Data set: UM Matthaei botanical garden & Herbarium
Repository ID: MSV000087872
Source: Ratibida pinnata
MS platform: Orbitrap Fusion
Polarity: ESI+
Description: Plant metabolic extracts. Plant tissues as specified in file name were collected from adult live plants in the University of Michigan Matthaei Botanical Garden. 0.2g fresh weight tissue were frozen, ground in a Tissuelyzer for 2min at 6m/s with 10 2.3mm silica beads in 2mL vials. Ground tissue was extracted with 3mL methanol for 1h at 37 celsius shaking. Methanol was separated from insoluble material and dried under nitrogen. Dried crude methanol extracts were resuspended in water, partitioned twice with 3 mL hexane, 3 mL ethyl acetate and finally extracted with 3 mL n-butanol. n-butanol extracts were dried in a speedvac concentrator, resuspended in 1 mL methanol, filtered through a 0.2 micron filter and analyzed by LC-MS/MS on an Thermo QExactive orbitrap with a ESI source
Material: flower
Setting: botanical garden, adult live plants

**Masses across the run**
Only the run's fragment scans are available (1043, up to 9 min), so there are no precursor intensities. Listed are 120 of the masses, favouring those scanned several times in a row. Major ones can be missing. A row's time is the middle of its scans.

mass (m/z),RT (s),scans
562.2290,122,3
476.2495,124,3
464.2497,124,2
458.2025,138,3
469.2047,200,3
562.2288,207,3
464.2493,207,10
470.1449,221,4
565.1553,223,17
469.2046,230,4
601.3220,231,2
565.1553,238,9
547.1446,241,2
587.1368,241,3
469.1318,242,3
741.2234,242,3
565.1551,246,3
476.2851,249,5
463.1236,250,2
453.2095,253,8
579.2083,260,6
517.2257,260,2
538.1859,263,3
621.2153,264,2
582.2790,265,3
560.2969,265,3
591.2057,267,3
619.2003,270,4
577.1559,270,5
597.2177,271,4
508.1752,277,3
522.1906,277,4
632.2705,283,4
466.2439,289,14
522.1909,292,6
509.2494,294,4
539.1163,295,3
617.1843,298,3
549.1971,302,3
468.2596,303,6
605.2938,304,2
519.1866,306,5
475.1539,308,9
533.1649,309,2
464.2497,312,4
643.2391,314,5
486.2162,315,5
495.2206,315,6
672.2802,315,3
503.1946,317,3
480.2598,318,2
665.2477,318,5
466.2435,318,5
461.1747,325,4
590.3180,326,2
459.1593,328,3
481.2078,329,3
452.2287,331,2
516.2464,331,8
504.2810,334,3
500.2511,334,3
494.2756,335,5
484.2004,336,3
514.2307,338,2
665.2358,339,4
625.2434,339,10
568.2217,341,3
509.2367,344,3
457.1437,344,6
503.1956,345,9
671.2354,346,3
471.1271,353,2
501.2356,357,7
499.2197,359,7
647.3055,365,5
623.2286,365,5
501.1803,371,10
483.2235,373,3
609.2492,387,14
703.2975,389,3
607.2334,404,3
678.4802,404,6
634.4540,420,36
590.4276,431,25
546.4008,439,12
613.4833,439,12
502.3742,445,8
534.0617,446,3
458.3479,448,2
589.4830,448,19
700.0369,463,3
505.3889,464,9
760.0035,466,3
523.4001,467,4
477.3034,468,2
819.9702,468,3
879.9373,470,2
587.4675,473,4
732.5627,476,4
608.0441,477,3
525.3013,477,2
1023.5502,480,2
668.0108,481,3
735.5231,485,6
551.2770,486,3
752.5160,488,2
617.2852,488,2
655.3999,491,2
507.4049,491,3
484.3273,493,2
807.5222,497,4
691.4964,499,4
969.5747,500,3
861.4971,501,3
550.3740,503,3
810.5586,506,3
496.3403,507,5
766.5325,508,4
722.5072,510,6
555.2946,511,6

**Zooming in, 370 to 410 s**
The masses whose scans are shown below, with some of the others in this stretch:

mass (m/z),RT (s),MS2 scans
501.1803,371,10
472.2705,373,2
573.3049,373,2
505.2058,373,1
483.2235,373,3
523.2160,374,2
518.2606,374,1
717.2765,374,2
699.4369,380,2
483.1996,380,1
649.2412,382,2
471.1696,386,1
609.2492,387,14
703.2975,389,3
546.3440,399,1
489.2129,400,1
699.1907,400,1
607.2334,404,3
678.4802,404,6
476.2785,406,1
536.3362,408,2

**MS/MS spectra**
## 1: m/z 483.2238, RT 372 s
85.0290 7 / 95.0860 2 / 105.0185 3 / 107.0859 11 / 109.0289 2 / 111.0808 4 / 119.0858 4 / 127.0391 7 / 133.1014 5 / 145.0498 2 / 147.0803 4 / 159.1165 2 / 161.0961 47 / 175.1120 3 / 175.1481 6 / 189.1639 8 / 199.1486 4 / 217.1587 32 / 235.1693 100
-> The ion is C24H35O10+. Estimated probability 0.97. Likely class: Prenol lipids.
Annotated peaks:
- m/z 85.0290 C4H5O2+
- m/z 107.0859 C8H11+
- m/z 127.0391 C6H7O3+
- m/z 133.1014 C10H13+
- m/z 147.0803 C10H11O+
- m/z 161.0961 C11H13O+
- m/z 175.1481 C13H19+
- m/z 189.1639 C14H21+
- m/z 217.1587 C15H21O+
- m/z 235.1693 C15H23O2+

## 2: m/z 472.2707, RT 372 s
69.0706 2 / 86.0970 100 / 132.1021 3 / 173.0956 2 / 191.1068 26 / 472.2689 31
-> Ion formula probably C27H38NO6+. This scan alone may not settle the call. Estimated probability 0.69.
Annotated peaks:
- m/z 86.0970 C5H12N+
- m/z 191.1068 C12H15O2+
- m/z 472.2689 C27H38NO6+ (precursor)

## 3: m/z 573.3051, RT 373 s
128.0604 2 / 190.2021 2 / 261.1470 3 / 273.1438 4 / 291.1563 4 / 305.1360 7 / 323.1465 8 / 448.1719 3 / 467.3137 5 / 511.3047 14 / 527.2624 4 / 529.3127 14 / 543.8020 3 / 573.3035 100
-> Ion C30H46NaO9+, likely [M+Na]+ of C30H46O9; structure open. Estimated probability 0.86.
Annotated peaks:
- m/z 261.1470 C14H22NaO3+
- m/z 291.1563 C15H24NaO4+
- m/z 305.1360 C15H22NaO5+
- m/z 323.1465 C15H24NaO6+
- m/z 448.1719 C21H29NaO9+•
- m/z 467.3137 C28H44NaO4+
- m/z 511.3047 C29H44NaO6+ (loss of CH2O3)
- m/z 527.2624 C28H40NaO8+ (loss of C2H6O)
- m/z 529.3127 C29H46NaO7+ (loss of CO2)
- m/z 573.3035 C30H46NaO9+ (precursor)

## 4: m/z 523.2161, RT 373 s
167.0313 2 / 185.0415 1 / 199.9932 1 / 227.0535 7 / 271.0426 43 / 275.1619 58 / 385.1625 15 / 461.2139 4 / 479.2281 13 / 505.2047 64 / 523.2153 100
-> Ion C24H36NaO11+, likely [M+Na]+ of C24H36O11; structure open. Estimated probability 0.96. Likely class: Prenol lipids.
Annotated peaks:
- m/z 227.0535 C8H12NaO6+
- m/z 271.0426 C9H12NaO8+
- m/z 275.1619 C15H24NaO3+
- m/z 385.1625 C20H26NaO6+
- m/z 461.2139 C23H34NaO8+ (loss of CH2O3)
- m/z 479.2281 C23H36NaO9+ (loss of CO2)
- m/z 505.2047 C24H34NaO10+ (loss of H2O)
- m/z 523.2153 C24H36NaO11+ (precursor)

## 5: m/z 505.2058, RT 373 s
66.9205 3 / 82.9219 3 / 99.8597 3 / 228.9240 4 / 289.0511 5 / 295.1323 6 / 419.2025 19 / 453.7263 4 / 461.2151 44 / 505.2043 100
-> Ion C24H34NaO10+, likely [M+Na]+ of C24H34O10; structure open. Estimated probability 0.93. Likely class: Prenol lipids.
Annotated peaks:
- m/z 295.1323 C17H20NaO3+
- m/z 419.2025 C21H32NaO7+ (loss of C3H2O3)
- m/z 461.2151 C23H34NaO8+ (loss of CO2)
- m/z 505.2043 C24H34NaO10+ (precursor)

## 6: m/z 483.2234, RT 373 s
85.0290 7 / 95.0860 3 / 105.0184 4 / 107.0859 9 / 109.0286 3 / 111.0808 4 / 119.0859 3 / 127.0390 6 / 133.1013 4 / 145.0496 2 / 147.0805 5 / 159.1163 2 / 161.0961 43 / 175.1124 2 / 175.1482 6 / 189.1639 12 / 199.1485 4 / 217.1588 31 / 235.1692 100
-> Appears at about the same time as scan 5, and the two masses fit one molecule, C24H34O10, as [M+Na]+ there and [M+H]+ here. The ion is then C24H35O10+.
Annotated peaks:
- m/z 85.0290 C4H5O2+
- m/z 107.0859 C8H11+
- m/z 111.0808 C7H11O+
- m/z 127.0390 C6H7O3+
- m/z 147.0805 C10H11O+
- m/z 161.0961 C11H13O+
- m/z 175.1482 C13H19+
- m/z 189.1639 C14H21+
- m/z 217.1588 C15H21O+
- m/z 235.1692 C15H23O2+

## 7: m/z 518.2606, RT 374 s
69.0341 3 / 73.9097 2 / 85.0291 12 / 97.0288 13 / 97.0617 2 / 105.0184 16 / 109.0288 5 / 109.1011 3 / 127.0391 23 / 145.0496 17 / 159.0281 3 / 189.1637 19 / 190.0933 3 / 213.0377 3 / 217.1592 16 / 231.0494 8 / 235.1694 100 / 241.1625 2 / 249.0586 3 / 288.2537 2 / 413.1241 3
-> Appears at about the same time as scan 4, and together they fit one molecule, C24H36O11, as [M+Na]+ there and [M+NH4]+ here. That would make the ion C24H40NO11+.
Annotated peaks:
- m/z 85.0291 C4H5O2+
- m/z 97.0288 C5H5O2+
- m/z 105.0184 C3H5O4+
- m/z 109.0288 C6H5O2+
- m/z 127.0391 C6H7O3+
- m/z 145.0496 C6H9O4+
- m/z 189.1637 C14H21+
- m/z 217.1592 C15H21O+
- m/z 231.0494 C9H11O7+
- m/z 235.1694 C15H23O2+

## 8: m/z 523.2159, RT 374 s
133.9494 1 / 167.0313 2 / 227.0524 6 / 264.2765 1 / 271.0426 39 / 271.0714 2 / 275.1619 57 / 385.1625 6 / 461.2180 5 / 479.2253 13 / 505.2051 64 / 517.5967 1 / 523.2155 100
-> Ion C24H36NaO11+, likely [M+Na]+ of C24H36O11; structure open. Estimated probability 0.96. Likely class: Prenol lipids.
Annotated peaks:
- m/z 227.0524 C8H12NaO6+
- m/z 271.0426 C9H12NaO8+
- m/z 275.1619 C15H24NaO3+
- m/z 385.1625 C20H26NaO6+
- m/z 479.2253 C23H36NaO9+ (loss of CO2)
- m/z 505.2051 C24H34NaO10+ (loss of H2O)
- m/z 523.2155 C24H36NaO11+ (precursor)

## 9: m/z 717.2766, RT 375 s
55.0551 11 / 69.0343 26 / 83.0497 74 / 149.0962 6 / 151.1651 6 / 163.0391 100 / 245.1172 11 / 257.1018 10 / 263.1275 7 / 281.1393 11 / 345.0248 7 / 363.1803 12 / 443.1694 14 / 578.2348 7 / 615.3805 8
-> Formula candidates: C36H45O15+, score 0.59. The first would be C36H44O15 as [M+H]+. Assuming C36H45O15+: assigned product ions: 443.1694 C24H27O8+, 363.1803 C20H27O6+, 345.0248 C16H9O9+, 281.1393 C15H21O5+, 263.1275 C15H19O4+, 257.1018 C12H17O6+, 245.1172 C15H17O3+, 163.0391 C9H7O3+, 149.0962 C10H13O+, 83.0497 C5H7O+, 69.0343 C4H5O+, 55.0551 C4H7+.

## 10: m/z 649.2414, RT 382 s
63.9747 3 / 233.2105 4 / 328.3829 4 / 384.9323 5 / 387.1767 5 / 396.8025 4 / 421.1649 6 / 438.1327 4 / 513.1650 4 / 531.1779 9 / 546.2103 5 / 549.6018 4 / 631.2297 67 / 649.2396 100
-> Formula candidates: C31H37F3N4O6P+, score 0.87; C34H37N2O11+, score 0.11. The first would be C31H36F3N4O6P as [M+H]+. Assuming C31H37F3N4O6P+: assigned ions: 631.2297 C31H35F3N4O5P+, 233.2105 C13H29O3+. Neutral losses: H2O to 631.2297.

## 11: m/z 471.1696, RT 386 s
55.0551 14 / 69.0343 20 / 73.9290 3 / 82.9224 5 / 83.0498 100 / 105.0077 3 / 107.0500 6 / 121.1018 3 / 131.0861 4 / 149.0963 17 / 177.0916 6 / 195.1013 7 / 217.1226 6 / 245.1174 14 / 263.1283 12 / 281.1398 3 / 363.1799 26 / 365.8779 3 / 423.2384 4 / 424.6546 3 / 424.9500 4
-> Formula candidates: C23H27N4O5S+, score 0.10. Fragments with one fitting formula: 149.0963 C10H13O+, 107.0500 C7H7O+, 83.0498 C5H7O+, 69.0343 C4H5O+, 55.0551 C4H7+.

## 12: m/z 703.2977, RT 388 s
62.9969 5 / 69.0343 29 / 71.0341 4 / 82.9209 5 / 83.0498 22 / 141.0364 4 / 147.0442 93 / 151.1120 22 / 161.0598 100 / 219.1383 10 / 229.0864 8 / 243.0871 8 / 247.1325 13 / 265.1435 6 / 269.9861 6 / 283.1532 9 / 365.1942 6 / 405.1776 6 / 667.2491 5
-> Formula candidates: C33H51O14S+, score 0.23. Fragments with one fitting formula: 151.1120 C10H15O+, 83.0498 C5H7O+, 69.0343 C4H5O+.

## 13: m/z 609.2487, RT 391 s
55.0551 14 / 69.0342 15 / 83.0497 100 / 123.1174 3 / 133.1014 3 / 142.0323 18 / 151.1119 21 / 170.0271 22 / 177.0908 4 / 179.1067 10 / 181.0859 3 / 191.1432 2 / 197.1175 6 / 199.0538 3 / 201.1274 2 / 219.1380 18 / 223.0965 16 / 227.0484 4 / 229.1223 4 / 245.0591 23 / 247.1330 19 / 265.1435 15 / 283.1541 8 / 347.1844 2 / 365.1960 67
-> Ion formula probably C28H42NaO13+. This scan alone may not settle the call. Estimated probability 0.68.
Annotated peaks:
- m/z 55.0551 C4H7+
- m/z 69.0342 C4H5O+
- m/z 83.0497 C5H7O+
- m/z 151.1119 C10H15O+
- m/z 179.1067 C11H15O2+
- m/z 197.1175 C11H17O3+
- m/z 219.1380 C14H19O2+
- m/z 223.0965 C12H15O4+
- m/z 245.0591 C17H9O2+
- m/z 247.1330 C15H19O3+
- m/z 265.1435 C15H21O4+
- m/z 283.1541 C15H23O5+
- m/z 365.1960 C20H29O6+

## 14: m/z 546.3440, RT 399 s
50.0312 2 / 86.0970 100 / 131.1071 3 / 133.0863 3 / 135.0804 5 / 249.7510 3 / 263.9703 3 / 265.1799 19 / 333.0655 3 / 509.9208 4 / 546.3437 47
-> Ion formula probably C31H48NO7+. Estimated probability 0.68.
Annotated peaks:
- m/z 86.0970 C5H12N+
- m/z 135.0804 C9H11O+
- m/z 265.1799 C16H25O3+
- m/z 546.3437 C31H48NO7+ (precursor)

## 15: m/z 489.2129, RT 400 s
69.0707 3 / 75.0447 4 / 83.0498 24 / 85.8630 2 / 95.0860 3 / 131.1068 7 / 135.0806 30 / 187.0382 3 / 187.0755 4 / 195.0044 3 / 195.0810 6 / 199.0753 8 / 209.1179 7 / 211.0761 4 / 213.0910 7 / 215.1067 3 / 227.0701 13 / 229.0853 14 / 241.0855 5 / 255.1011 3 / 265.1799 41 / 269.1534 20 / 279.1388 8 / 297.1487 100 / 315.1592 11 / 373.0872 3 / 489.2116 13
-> Ion formula probably C26H33O9+. Estimated probability 0.51.
Annotated peaks:
- m/z 83.0498 C5H7O+
- m/z 131.1068 C7H15O2+
- m/z 135.0806 C9H11O+
- m/z 187.0755 C12H11O2+
- m/z 195.0810 C14H11O+
- m/z 199.0753 C13H11O2+
- m/z 209.1179 C12H17O3+
- m/z 211.0761 C14H11O2+
- m/z 213.0910 C14H13O2+
- m/z 227.0701 C14H11O3+
- m/z 229.0853 C14H13O3+
- m/z 241.0855 C15H13O3+
- m/z 265.1799 C16H25O3+
- m/z 269.1534 C18H21O2+
- m/z 279.1388 C19H19O2+
- m/z 297.1487 C19H21O3+
- m/z 315.1592 C19H23O4+
- m/z 489.2116 C26H33O9+ (precursor)

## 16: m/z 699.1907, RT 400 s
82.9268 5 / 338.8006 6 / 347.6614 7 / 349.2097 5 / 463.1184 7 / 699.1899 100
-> Ion formula probably C32H36NaO16+. Another ion of the same compound would help confirm this.

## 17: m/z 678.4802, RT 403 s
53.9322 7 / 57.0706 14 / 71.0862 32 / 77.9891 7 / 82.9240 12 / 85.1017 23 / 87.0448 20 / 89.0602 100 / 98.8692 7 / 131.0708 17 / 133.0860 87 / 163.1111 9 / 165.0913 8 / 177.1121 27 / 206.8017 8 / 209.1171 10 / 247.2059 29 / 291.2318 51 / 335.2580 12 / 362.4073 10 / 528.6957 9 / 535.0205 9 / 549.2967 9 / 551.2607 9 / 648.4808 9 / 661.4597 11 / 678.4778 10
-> Ion C35H68NO11+, likely [M+NH4]+ of C35H64O11; structure open. Estimated probability 0.95. Likely class: Phenol ethers.
Annotated peaks:
- m/z 57.0706 C4H9+
- m/z 71.0862 C5H11+
- m/z 85.1017 C6H13+
- m/z 87.0448 C4H7O2+
- m/z 89.0602 C4H9O2+
- m/z 131.0708 C6H11O3+
- m/z 133.0860 C6H13O3+
- m/z 163.1111 C11H15O+
- m/z 165.0913 C10H13O2+
- m/z 177.1121 C8H17O4+
- m/z 209.1171 C12H17O3+
- m/z 247.2059 C17H27O+
- m/z 291.2318 C19H31O2+
- m/z 335.2580 C21H35O3+
- m/z 678.4778 C35H68NO11+ (precursor)
Possible structures for C35H64O11 [M+NH4]+ (probability):
- CCCCCCCCCc1ccc(OCCOCCOCCOCCOCCOCCOCCOCCOCCOCCO)cc1, p=0.29
- CCCCCCC(C)(C)c1ccc(OCCOCCOCCOCCOCCOCCOCCOCCOCCOCCO)cc1, p=0.14
- CC(C)C(C)CC(C)(C)c1ccc(OCCOCCOCCOCCOCCOCCOCCOCCOCCOCCO)cc1, p=0.06
- CC(C)CCCCCCc1ccc(OCCOCCOCCOCCOCCOCCOCCOCCOCCOCCO)cc1, p=0.03
- none of these, p=0.48

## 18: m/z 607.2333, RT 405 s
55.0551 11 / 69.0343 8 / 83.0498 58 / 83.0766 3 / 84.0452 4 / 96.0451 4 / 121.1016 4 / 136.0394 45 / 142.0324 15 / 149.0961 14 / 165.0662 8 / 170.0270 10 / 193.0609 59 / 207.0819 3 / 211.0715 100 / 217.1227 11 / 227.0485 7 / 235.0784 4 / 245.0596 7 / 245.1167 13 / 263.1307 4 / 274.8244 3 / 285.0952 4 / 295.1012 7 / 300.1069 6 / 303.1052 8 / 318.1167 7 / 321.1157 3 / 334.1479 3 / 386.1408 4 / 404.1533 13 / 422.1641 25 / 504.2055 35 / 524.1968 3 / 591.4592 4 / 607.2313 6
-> Neutral losses: C8H13NO5 to 404.1533. Fragments with one fitting formula: 83.0498 C5H7O+, 69.0343 C4H5O+, 55.0551 C4H7+.

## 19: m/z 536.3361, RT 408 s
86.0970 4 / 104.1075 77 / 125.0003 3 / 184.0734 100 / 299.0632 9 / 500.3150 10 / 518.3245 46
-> Tentatively the lipid LPC 18:2;O (C26H50NO8P, [M+H]+). Estimated probability 0.94.
Annotated peaks:
- m/z 104.1075 C5H14NO+
- m/z 184.0734 C5H15NO4P+
- m/z 500.3150 C26H47NO6P+ (loss of 2 H2O)
- m/z 518.3245 C26H49NO7P+ (loss of H2O)

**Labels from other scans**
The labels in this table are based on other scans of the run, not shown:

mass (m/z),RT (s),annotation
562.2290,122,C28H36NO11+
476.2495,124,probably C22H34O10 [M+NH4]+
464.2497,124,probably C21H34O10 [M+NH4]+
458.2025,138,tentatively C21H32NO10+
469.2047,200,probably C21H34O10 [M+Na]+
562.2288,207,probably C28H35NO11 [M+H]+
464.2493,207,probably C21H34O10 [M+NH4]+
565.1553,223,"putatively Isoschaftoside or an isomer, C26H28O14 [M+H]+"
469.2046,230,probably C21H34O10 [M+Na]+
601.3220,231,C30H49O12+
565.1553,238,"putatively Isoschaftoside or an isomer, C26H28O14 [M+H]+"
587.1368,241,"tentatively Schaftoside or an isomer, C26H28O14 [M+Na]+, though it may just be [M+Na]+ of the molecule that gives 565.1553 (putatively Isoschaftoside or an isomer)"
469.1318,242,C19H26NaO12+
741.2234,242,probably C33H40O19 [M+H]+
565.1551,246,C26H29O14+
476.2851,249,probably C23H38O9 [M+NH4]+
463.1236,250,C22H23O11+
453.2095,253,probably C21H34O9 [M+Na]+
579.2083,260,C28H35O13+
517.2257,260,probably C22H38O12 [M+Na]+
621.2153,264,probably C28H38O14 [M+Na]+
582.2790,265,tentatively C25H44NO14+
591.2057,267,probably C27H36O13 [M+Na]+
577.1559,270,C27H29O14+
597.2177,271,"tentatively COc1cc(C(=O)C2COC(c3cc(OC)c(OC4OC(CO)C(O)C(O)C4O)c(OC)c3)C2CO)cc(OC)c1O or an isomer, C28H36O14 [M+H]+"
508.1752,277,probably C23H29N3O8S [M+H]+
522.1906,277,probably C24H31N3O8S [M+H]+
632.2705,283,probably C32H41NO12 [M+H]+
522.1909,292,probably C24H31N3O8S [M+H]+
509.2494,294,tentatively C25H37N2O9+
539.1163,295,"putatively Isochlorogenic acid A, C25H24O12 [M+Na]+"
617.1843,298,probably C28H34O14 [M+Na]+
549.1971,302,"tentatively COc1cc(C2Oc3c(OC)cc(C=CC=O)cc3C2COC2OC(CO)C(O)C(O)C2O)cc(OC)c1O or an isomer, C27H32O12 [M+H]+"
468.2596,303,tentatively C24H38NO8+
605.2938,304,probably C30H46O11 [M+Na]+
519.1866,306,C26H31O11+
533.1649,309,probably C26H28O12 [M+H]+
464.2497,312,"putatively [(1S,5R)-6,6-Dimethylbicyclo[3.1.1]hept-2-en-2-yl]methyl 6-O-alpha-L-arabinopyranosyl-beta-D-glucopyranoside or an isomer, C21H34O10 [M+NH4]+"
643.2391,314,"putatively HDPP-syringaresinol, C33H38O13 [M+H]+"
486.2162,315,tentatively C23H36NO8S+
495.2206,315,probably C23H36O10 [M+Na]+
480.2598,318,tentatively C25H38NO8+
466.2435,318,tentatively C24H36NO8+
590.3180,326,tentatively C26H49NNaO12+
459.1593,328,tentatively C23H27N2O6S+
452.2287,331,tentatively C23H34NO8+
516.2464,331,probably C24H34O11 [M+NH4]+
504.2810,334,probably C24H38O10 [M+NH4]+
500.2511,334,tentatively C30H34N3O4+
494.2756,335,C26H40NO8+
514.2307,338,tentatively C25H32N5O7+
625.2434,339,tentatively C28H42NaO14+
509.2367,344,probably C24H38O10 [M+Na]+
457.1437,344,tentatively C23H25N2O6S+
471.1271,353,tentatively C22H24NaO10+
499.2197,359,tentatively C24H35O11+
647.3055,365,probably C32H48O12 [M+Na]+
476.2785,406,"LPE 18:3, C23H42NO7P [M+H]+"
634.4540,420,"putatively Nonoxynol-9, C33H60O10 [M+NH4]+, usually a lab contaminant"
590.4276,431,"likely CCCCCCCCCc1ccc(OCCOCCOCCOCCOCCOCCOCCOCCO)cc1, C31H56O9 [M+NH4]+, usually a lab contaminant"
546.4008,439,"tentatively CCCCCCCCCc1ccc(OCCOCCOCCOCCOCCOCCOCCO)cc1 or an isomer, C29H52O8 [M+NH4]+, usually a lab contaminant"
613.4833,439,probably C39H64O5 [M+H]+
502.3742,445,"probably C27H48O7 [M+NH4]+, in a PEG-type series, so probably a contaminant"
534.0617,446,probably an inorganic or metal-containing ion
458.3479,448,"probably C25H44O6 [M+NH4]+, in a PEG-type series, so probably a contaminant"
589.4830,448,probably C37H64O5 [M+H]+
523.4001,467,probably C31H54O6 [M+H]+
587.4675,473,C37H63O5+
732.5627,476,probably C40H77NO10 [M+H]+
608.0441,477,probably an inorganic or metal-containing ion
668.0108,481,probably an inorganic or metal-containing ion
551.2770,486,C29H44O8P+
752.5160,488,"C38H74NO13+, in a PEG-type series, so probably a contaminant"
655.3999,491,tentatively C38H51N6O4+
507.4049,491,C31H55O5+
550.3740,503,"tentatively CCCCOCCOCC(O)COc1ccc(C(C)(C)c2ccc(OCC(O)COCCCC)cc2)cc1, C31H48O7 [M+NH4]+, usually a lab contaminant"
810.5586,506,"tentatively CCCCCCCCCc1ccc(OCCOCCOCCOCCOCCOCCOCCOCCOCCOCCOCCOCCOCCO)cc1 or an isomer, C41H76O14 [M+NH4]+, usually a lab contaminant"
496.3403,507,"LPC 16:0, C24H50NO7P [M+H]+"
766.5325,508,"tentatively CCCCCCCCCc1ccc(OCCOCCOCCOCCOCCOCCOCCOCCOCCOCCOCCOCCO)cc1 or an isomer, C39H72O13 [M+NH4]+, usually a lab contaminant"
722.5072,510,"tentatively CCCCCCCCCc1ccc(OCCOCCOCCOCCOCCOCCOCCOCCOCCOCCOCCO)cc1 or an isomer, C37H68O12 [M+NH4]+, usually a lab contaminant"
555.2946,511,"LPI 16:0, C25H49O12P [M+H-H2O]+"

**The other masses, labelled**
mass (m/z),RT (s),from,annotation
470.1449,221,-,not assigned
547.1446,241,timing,probably [M+H-H2O]+ of the molecule that gives 565.1553 (putatively Isoschaftoside or an isomer)
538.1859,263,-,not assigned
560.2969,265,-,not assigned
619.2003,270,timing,probably [M+Na]+ of the molecule that gives 597.2177 (C28H36O14)
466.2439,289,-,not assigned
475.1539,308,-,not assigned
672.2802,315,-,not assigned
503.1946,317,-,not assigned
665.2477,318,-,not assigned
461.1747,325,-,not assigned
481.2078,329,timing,probably [M+H-H2O]+ of the molecule that gives 516.2464 (C24H34O11)
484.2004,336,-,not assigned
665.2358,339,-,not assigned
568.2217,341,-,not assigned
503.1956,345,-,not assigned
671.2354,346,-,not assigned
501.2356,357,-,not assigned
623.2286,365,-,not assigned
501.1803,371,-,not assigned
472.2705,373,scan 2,tentatively C27H38NO6+
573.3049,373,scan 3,probably C30H46O9 [M+Na]+
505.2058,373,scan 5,probably C24H34O10 [M+Na]+
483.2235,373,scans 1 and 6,C24H35O10+
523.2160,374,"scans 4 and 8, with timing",probably [M+Na]+ of the molecule that gives 518.2606 (C24H36O11)
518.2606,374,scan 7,probably C24H36O11 [M+NH4]+
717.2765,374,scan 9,not assigned
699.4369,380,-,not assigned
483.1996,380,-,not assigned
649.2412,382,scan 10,not assigned
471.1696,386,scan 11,not assigned
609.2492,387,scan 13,tentatively C28H42NaO13+
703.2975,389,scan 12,not assigned
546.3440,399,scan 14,tentatively C31H48NO7+
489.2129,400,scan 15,tentatively C26H33O9+
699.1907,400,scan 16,tentatively C32H36NaO16+
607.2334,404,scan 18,not assigned
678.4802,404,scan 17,"probably C35H64O11 [M+NH4]+, in a PEG-type series, so probably a contaminant"
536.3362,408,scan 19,"tentatively LPC 18:2;O, C26H50NO8P [M+H]+"
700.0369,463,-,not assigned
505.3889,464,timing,probably [M+H-H2O]+ of the molecule that gives 523.4001 (C31H54O6)
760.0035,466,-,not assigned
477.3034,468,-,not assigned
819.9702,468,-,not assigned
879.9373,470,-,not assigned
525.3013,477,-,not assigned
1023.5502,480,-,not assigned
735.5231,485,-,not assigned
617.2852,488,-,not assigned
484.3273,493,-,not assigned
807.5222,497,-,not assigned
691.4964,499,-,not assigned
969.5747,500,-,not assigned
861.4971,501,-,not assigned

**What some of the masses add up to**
- At 238 s, 2 masses probably come from one molecule, putatively Isoschaftoside or an isomer (C26H28O14): 565.1553 [M+H]+ and 547.1446 [M+H-H2O]+.
- At 271 s, 2 masses probably come from one molecule, tentatively COc1cc(C(=O)C2COC(c3cc(OC)c(OC4OC(CO)C(O)C(O)C4O)c(OC)c3)C2CO)cc(OC)c1O or an isomer (C28H36O14): 597.2177 [M+H]+ and 619.2003 [M+Na]+.
- At 331 s, 2 masses probably come from one molecule, C24H34O11: 516.2464 [M+NH4]+ and 481.2078 [M+H-H2O]+.
- At 374 s, 2 masses probably come from one molecule, C24H36O11: 518.2606 [M+NH4]+ and 523.2160 [M+Na]+.
- At 467 s, 2 masses probably come from one molecule, C31H54O6: 523.4001 [M+H]+ and 505.3889 [M+H-H2O]+.